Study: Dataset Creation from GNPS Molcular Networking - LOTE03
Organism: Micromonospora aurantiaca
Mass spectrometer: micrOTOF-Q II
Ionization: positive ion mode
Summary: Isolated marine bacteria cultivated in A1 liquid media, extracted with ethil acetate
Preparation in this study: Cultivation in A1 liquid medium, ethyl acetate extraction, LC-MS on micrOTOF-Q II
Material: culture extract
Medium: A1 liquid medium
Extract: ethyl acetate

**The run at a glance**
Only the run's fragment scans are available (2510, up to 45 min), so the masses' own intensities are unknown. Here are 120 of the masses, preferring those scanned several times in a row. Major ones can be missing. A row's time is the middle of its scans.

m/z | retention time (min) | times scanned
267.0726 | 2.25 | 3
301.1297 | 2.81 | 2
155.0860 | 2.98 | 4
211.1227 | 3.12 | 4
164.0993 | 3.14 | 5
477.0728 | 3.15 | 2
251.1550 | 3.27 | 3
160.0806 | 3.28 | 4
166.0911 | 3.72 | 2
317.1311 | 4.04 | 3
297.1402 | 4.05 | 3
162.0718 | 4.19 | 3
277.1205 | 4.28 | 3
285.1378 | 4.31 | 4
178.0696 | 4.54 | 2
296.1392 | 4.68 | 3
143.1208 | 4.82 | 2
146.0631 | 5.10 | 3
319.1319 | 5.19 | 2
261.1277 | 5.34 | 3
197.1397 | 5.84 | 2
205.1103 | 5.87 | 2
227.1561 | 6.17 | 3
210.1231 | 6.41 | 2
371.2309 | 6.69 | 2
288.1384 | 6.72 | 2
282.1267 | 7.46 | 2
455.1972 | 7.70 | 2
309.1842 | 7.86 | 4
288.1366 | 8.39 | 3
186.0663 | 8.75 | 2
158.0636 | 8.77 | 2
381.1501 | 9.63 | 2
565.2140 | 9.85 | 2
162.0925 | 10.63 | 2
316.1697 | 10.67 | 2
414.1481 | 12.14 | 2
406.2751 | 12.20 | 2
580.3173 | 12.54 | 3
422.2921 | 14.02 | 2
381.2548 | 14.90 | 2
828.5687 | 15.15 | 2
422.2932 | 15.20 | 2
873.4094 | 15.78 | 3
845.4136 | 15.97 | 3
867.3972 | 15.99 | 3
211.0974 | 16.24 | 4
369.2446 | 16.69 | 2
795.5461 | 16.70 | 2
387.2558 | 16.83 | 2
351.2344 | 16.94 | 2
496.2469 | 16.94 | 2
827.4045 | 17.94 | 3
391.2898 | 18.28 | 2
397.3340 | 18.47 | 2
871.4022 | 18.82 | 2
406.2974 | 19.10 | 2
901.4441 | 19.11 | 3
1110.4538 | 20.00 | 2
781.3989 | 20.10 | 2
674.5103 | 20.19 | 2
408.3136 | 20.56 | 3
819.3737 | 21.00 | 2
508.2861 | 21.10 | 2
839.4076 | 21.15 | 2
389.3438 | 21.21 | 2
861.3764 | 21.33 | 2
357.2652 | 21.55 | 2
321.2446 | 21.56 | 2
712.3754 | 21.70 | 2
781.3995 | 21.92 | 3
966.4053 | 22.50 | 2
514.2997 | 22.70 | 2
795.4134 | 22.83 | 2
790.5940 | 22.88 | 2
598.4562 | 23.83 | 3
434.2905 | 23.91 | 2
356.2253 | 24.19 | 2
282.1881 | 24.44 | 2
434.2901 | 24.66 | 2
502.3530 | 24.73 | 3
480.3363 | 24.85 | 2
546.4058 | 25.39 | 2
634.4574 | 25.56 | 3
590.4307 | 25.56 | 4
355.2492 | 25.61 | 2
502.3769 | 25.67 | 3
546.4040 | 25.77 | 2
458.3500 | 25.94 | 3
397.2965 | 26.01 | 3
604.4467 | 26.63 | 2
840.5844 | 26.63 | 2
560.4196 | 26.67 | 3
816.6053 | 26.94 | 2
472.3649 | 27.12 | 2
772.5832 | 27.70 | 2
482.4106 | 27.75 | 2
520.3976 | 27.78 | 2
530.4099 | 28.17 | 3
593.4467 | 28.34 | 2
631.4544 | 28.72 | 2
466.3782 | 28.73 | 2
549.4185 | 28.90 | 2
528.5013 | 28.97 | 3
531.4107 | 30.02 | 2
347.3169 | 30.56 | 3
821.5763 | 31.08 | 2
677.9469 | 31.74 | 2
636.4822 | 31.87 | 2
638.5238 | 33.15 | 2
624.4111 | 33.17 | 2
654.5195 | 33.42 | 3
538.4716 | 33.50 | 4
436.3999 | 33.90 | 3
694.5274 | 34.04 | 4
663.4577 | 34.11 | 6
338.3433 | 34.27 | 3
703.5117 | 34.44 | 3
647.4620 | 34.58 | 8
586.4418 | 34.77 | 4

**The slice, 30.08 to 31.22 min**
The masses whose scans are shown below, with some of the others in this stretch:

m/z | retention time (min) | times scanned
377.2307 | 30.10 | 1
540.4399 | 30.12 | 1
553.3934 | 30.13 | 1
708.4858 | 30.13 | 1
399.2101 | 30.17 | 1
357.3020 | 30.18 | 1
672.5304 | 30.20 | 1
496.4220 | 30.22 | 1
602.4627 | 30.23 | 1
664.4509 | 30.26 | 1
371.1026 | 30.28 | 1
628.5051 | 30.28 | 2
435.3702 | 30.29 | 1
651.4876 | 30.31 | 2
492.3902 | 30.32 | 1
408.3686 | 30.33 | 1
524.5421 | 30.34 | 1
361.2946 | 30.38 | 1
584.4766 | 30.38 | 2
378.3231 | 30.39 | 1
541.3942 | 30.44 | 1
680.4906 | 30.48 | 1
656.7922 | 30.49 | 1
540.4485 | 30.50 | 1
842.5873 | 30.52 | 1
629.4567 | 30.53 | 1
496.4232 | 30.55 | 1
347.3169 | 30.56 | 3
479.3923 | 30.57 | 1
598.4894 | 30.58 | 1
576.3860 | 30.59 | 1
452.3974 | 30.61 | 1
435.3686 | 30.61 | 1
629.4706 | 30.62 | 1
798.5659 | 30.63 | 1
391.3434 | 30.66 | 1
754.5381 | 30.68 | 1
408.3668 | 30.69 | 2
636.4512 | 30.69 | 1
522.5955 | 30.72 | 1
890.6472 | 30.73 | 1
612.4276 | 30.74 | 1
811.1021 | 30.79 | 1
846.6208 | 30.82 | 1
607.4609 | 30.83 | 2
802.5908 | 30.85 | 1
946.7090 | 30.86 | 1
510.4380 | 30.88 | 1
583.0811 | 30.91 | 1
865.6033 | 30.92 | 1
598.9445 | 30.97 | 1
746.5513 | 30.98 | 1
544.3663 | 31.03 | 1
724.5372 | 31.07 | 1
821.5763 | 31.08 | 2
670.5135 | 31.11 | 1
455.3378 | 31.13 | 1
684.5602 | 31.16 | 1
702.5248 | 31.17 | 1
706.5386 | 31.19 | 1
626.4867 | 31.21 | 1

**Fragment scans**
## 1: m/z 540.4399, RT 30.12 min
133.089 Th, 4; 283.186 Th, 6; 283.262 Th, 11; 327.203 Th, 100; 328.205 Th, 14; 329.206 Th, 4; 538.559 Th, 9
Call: Candidate ion formulas, none certain: C30H58N3O5+, score 0.09.

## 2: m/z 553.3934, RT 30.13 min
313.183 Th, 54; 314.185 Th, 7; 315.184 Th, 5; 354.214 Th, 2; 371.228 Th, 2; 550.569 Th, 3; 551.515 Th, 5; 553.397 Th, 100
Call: Best ion formula, uncertain: C30H58NaO5S+.
Possible structures for C30H58O5S [M+Na]+ (probability): 0.37 Didodecyl 3,3'-sulphinylbispropionate, CCCCCCCCCCCCOC(=O)CC[S+]([O-])CCC(=O)OCCCCCCCCCCCC; 0.63 none of these

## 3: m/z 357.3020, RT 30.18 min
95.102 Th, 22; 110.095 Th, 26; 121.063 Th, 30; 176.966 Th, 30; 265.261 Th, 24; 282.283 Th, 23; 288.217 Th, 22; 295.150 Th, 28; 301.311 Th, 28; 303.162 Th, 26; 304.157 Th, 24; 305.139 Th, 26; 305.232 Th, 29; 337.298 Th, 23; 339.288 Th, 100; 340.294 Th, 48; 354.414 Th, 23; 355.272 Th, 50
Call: Losses from the precursor: H2O to 339.288. Best ion formula, uncertain: C21H41O4+. Much of the strong signal is not assigned to this ion.

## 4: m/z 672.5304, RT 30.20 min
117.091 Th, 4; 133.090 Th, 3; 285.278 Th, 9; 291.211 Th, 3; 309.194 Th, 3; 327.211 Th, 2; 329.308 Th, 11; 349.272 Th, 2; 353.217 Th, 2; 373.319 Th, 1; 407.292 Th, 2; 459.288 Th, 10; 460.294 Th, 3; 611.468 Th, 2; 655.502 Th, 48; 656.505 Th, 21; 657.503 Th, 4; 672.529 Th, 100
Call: Composition C34H74NO11+; not identified further. Class: Organooxygen compounds.

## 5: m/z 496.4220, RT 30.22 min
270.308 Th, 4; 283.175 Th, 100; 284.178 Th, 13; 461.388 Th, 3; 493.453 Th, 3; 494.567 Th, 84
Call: C26H58NO7+; most likely C26H54O7 as [M+NH4]+. No structure assigned.
Possible structures for C26H54O7 [M+NH4]+ (probability): 0.48 3,6,9,12,15,18-Hexaoxadotriacontan-1-ol, CCCCCCCCCCCCCCOCCOCCOCCOCCOCCOCCO; 0.52 none of these

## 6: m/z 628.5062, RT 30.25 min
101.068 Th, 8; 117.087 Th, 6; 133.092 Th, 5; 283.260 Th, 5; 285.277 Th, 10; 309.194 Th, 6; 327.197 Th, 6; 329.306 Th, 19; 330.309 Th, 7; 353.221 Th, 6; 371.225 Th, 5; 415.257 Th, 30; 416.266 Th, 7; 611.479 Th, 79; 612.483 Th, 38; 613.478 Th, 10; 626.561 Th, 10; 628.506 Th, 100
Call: Losses from the precursor: NH3 to 611.479. Best ion formula, uncertain: C32H70NO10+. This scan alone may not settle the call.
Possible structures for C32H66O10 [M+NH4]+ (probability): 0.38 CCCCCCCCCCCCCCOCCOCCOCCOCCOCCOCCOCCOCCOCCO; 0.62 none of these

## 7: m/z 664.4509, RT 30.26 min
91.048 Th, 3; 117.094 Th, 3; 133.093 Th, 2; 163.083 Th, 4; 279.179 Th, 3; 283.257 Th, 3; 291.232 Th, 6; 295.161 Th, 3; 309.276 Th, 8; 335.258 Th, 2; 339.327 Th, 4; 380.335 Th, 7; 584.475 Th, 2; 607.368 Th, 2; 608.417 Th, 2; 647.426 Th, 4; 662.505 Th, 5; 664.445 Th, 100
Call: Losses from the precursor: NH3 to 647.426.

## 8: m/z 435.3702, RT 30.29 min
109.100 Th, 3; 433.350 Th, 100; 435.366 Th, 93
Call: Candidate ion formulas, none certain: C24H51O6+, score 0.49.

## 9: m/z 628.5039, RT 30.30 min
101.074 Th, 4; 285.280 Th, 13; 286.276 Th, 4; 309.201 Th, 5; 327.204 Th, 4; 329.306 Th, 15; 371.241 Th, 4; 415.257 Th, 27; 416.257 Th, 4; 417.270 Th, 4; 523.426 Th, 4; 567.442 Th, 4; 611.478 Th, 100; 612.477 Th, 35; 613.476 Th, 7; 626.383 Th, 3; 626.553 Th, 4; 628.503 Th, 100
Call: Losses from the precursor: NH3 to 611.478. Tentatively CCCCCCCCCCCCCCOCCOCCOCCOCCOCCOCCOCCOCCOCCO or a related isomer (C32H66O10, [M+NH4]+). Class: Organooxygen compounds.

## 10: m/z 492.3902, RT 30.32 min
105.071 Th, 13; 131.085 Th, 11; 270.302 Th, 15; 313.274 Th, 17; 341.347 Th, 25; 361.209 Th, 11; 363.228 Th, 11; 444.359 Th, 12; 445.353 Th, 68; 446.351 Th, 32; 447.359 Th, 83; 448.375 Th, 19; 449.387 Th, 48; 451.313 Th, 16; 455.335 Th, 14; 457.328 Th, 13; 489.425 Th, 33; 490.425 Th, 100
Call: Losses from the precursor: HNCO to 449.387, C2H6O to 446.351.

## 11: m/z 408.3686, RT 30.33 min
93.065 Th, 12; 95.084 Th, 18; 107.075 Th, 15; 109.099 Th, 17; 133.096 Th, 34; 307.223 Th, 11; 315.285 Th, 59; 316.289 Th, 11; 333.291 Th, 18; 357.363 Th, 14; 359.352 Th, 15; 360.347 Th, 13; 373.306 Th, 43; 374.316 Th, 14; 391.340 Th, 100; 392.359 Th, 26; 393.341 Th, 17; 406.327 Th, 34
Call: Losses from the precursor: NH3 to 391.340. Fragments with one fitting formula: 133.096 C5H13N2O2+.

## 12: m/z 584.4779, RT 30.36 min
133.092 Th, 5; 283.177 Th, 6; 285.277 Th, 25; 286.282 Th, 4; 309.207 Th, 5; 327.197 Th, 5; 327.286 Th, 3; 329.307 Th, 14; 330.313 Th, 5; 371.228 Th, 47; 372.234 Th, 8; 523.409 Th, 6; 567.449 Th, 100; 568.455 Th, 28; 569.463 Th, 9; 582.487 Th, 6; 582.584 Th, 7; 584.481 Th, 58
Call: Losses from the precursor: NH3 to 567.449. Tentatively CCCCCCCCCCCCCCOCCOCCOCCOCCOCCOCCOCCOCCO or a related isomer (C30H62O9, [M+NH4]+). Class: Organooxygen compounds.

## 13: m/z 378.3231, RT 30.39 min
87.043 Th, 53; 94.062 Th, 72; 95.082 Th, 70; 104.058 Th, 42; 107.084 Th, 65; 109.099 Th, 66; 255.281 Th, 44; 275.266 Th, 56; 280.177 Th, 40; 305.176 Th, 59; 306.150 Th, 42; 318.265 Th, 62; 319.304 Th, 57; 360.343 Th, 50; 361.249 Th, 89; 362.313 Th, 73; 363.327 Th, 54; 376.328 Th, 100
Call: Fragments with one fitting formula: 87.043 C4H7O2+.

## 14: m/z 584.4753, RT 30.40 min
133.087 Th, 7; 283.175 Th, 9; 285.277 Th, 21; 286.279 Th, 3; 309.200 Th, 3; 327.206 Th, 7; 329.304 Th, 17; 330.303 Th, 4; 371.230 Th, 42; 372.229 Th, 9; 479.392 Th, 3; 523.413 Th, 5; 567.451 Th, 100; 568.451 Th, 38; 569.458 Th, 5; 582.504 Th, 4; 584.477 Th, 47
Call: Losses from the precursor: NH3 to 567.451. Tentatively CCCCCCCCCCCCCCOCCOCCOCCOCCOCCOCCOCCOCCO or a related isomer (C30H62O9, [M+NH4]+). Class: Organooxygen compounds.

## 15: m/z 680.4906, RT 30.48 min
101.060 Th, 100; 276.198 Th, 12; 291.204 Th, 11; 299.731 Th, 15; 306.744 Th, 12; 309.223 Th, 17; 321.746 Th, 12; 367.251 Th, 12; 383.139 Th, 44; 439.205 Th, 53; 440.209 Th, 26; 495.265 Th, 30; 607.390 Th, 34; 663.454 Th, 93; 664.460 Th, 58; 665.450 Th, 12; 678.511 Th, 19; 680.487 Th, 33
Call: Candidate ion formulas, none certain: C35H71NO9P+, score 0.12.

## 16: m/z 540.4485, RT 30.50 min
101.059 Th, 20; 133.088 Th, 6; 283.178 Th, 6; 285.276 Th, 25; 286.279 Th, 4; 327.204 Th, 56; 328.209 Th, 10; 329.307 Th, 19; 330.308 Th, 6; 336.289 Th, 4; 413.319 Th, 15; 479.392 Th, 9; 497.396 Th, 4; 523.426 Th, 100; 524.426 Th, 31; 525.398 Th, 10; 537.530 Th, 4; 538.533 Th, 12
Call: Tentatively CCCCCCCCCCCCCCOCCOCCOCCOCCOCCOCCOCCO or a related isomer (C28H58O8, [M+NH4]+).

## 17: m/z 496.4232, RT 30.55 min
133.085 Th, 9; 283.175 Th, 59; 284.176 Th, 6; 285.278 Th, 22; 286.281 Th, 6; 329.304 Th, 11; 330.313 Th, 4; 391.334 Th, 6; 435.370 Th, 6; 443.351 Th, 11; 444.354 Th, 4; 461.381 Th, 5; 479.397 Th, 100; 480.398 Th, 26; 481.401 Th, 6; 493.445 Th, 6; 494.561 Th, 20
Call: Losses from the precursor: NH3 to 479.397. C26H58NO7+; most likely C26H54O7 as [M+NH4]+. No structure assigned. Class: Organooxygen compounds.
Possible structures for C26H54O7 [M+NH4]+ (probability): 0.48 3,6,9,12,15,18-Hexaoxadotriacontan-1-ol, CCCCCCCCCCCCCCOCCOCCOCCOCCOCCOCCO; 0.52 none of these

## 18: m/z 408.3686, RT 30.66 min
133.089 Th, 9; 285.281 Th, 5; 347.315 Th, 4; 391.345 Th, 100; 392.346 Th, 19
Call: C22H50NO5+; most likely C22H46O5 as [M+NH4]+. No structure assigned. Class: Organooxygen compounds.
Possible structures for C22H46O5 [M+NH4]+ (probability): 0.48 2-[2-[2-(2-tetradecoxyethoxy)ethoxy]ethoxy]ethanol, CCCCCCCCCCCCCCOCCOCCOCCOCCO; 0.52 none of these

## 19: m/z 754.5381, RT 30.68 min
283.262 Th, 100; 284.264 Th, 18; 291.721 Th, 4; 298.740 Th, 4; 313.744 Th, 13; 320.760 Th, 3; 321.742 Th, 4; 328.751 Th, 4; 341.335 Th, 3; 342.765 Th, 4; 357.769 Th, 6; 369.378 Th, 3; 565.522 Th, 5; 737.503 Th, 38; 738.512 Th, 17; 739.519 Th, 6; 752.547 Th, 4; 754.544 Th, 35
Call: Losses from the precursor: NH3 to 737.503. Candidate ion formulas, none certain: C42H77NO8P+, score 0.18.

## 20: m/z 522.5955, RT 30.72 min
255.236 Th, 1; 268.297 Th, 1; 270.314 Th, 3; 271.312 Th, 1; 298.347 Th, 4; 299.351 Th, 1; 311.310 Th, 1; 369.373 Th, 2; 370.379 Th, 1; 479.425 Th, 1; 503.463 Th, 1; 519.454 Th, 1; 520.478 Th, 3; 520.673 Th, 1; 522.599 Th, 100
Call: Best ion formula, uncertain: C36H76N+. The call may need more than this one scan.

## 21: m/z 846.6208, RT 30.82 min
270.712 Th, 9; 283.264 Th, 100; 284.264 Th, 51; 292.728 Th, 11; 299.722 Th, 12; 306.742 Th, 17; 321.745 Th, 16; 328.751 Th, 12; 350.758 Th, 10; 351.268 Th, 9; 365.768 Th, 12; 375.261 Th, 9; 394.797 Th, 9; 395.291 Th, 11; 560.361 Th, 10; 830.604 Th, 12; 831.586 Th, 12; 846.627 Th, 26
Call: Best ion formula, uncertain: C46H89NO10P+.

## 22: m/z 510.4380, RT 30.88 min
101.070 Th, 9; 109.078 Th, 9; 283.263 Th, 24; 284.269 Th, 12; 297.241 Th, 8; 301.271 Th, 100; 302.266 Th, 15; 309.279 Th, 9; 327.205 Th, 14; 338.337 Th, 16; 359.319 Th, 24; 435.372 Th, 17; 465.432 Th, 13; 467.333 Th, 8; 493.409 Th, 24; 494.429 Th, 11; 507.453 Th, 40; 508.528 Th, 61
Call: Losses from the precursor: NH3 to 493.409. Fragments with one fitting formula: 101.070 C4H9N2O+.

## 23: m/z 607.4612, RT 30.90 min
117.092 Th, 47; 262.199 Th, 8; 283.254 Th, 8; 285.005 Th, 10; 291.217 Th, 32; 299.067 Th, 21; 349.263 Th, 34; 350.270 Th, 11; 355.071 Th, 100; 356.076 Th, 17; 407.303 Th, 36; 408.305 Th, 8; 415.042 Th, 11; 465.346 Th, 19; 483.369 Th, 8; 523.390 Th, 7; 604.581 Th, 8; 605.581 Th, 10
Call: Reads as siloxane background ion. This scan alone may not settle the call.

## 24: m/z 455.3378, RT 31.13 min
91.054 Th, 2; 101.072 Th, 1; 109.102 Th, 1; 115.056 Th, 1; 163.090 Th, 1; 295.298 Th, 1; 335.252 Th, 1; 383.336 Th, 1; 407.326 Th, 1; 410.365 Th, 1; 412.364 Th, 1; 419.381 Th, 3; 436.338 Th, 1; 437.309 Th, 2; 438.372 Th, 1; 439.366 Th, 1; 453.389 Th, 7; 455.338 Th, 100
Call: Fragments with one fitting formula: 109.102 C8H13+, 101.072 C4H9N2O+.

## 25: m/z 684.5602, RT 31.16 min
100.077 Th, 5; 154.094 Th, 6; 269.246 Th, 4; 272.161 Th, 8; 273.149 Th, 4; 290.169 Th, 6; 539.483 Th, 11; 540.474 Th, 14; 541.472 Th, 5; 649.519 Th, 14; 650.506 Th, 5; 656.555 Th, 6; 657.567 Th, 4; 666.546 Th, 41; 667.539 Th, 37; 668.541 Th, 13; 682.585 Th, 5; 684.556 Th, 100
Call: Losses from the precursor: H2O to 666.546, H2O + NH3 to 649.519. Best ion formula, uncertain: C43H74NO5+. This scan alone may not settle the call.

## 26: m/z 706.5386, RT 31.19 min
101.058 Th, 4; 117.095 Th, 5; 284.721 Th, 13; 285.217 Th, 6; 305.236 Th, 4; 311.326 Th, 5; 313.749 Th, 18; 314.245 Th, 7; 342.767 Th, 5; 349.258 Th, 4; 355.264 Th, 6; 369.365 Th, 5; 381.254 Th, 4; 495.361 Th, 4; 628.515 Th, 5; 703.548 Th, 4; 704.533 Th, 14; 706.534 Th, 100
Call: Best ion formula, uncertain: C43H73NNaO5+. This ion alone may not settle the call.

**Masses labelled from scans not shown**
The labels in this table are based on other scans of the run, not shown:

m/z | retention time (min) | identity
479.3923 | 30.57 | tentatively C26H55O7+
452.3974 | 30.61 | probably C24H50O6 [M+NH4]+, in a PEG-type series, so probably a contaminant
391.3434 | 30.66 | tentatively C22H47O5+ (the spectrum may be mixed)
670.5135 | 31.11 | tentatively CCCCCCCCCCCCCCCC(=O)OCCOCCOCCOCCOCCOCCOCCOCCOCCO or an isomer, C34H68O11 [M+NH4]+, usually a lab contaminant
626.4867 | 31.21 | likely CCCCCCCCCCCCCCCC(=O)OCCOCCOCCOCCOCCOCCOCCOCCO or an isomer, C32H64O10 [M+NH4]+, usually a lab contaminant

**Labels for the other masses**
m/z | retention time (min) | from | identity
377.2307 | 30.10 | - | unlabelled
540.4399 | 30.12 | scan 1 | unlabelled
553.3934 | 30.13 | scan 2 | tentatively C30H58NaO5S+
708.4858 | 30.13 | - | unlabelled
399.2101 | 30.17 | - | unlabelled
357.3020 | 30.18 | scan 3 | tentatively C21H41O4+ (the spectrum may be mixed)
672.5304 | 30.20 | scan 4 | C34H74NO11+, in a PEG-type series, so probably a contaminant
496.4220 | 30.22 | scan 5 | probably C26H54O7 [M+NH4]+, in a PEG-type series, so probably a contaminant
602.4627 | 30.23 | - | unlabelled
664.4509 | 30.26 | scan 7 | unlabelled
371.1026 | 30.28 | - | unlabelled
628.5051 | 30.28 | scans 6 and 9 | tentatively CCCCCCCCCCCCCCOCCOCCOCCOCCOCCOCCOCCOCCOCCO or an isomer, C32H66O10 [M+NH4]+, usually a lab contaminant
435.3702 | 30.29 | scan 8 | unlabelled
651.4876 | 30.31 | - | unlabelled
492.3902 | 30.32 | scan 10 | unlabelled
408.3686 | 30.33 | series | likely an ethoxylated polymer, one of a series with steps of C2H4O
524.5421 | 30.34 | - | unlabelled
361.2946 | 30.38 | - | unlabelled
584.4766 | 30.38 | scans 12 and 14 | tentatively CCCCCCCCCCCCCCOCCOCCOCCOCCOCCOCCOCCOCCO or an isomer, C30H62O9 [M+NH4]+, usually a lab contaminant
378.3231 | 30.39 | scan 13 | unlabelled
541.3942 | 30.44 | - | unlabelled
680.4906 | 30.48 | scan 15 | unlabelled
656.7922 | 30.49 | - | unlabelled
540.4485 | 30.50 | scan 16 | tentatively CCCCCCCCCCCCCCOCCOCCOCCOCCOCCOCCOCCO or an isomer, C28H58O8 [M+NH4]+, usually a lab contaminant
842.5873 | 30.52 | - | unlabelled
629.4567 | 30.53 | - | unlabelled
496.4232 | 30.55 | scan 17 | probably C26H54O7 [M+NH4]+
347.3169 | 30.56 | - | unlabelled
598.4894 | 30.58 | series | likely an ethoxylated polymer, one of a series with steps of C2H4O
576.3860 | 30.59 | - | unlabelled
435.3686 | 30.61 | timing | probably [M+H]+ of the molecule that gives 452.3974 (C24H50O6), in a PEG-type series, so probably a contaminant
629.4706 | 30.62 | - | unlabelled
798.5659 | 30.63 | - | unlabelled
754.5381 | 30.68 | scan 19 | unlabelled
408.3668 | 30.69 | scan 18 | probably C22H46O5 [M+NH4]+, in a PEG-type series, so probably a contaminant
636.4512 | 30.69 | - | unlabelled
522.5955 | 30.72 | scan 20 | tentatively C36H76N+
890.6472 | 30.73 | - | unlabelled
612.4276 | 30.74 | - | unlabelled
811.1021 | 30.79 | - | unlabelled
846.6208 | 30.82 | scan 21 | tentatively C46H89NO10P+
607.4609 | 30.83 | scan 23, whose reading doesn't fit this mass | unlabelled
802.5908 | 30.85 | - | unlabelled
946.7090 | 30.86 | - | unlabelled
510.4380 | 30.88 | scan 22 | unlabelled
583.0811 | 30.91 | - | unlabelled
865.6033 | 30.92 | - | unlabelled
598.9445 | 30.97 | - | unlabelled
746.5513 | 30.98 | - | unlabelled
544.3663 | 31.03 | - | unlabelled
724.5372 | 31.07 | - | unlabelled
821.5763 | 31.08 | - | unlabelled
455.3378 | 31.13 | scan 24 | unlabelled
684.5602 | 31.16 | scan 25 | tentatively C43H74NO5+
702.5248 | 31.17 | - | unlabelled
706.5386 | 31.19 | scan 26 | tentatively C43H73NNaO5+

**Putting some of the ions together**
- At 30.61 min, 2 masses probably come from one molecule, C24H50O6, in a PEG-type series, so probably a contaminant: 452.3974 [M+NH4]+ and 435.3686 [M+H]+.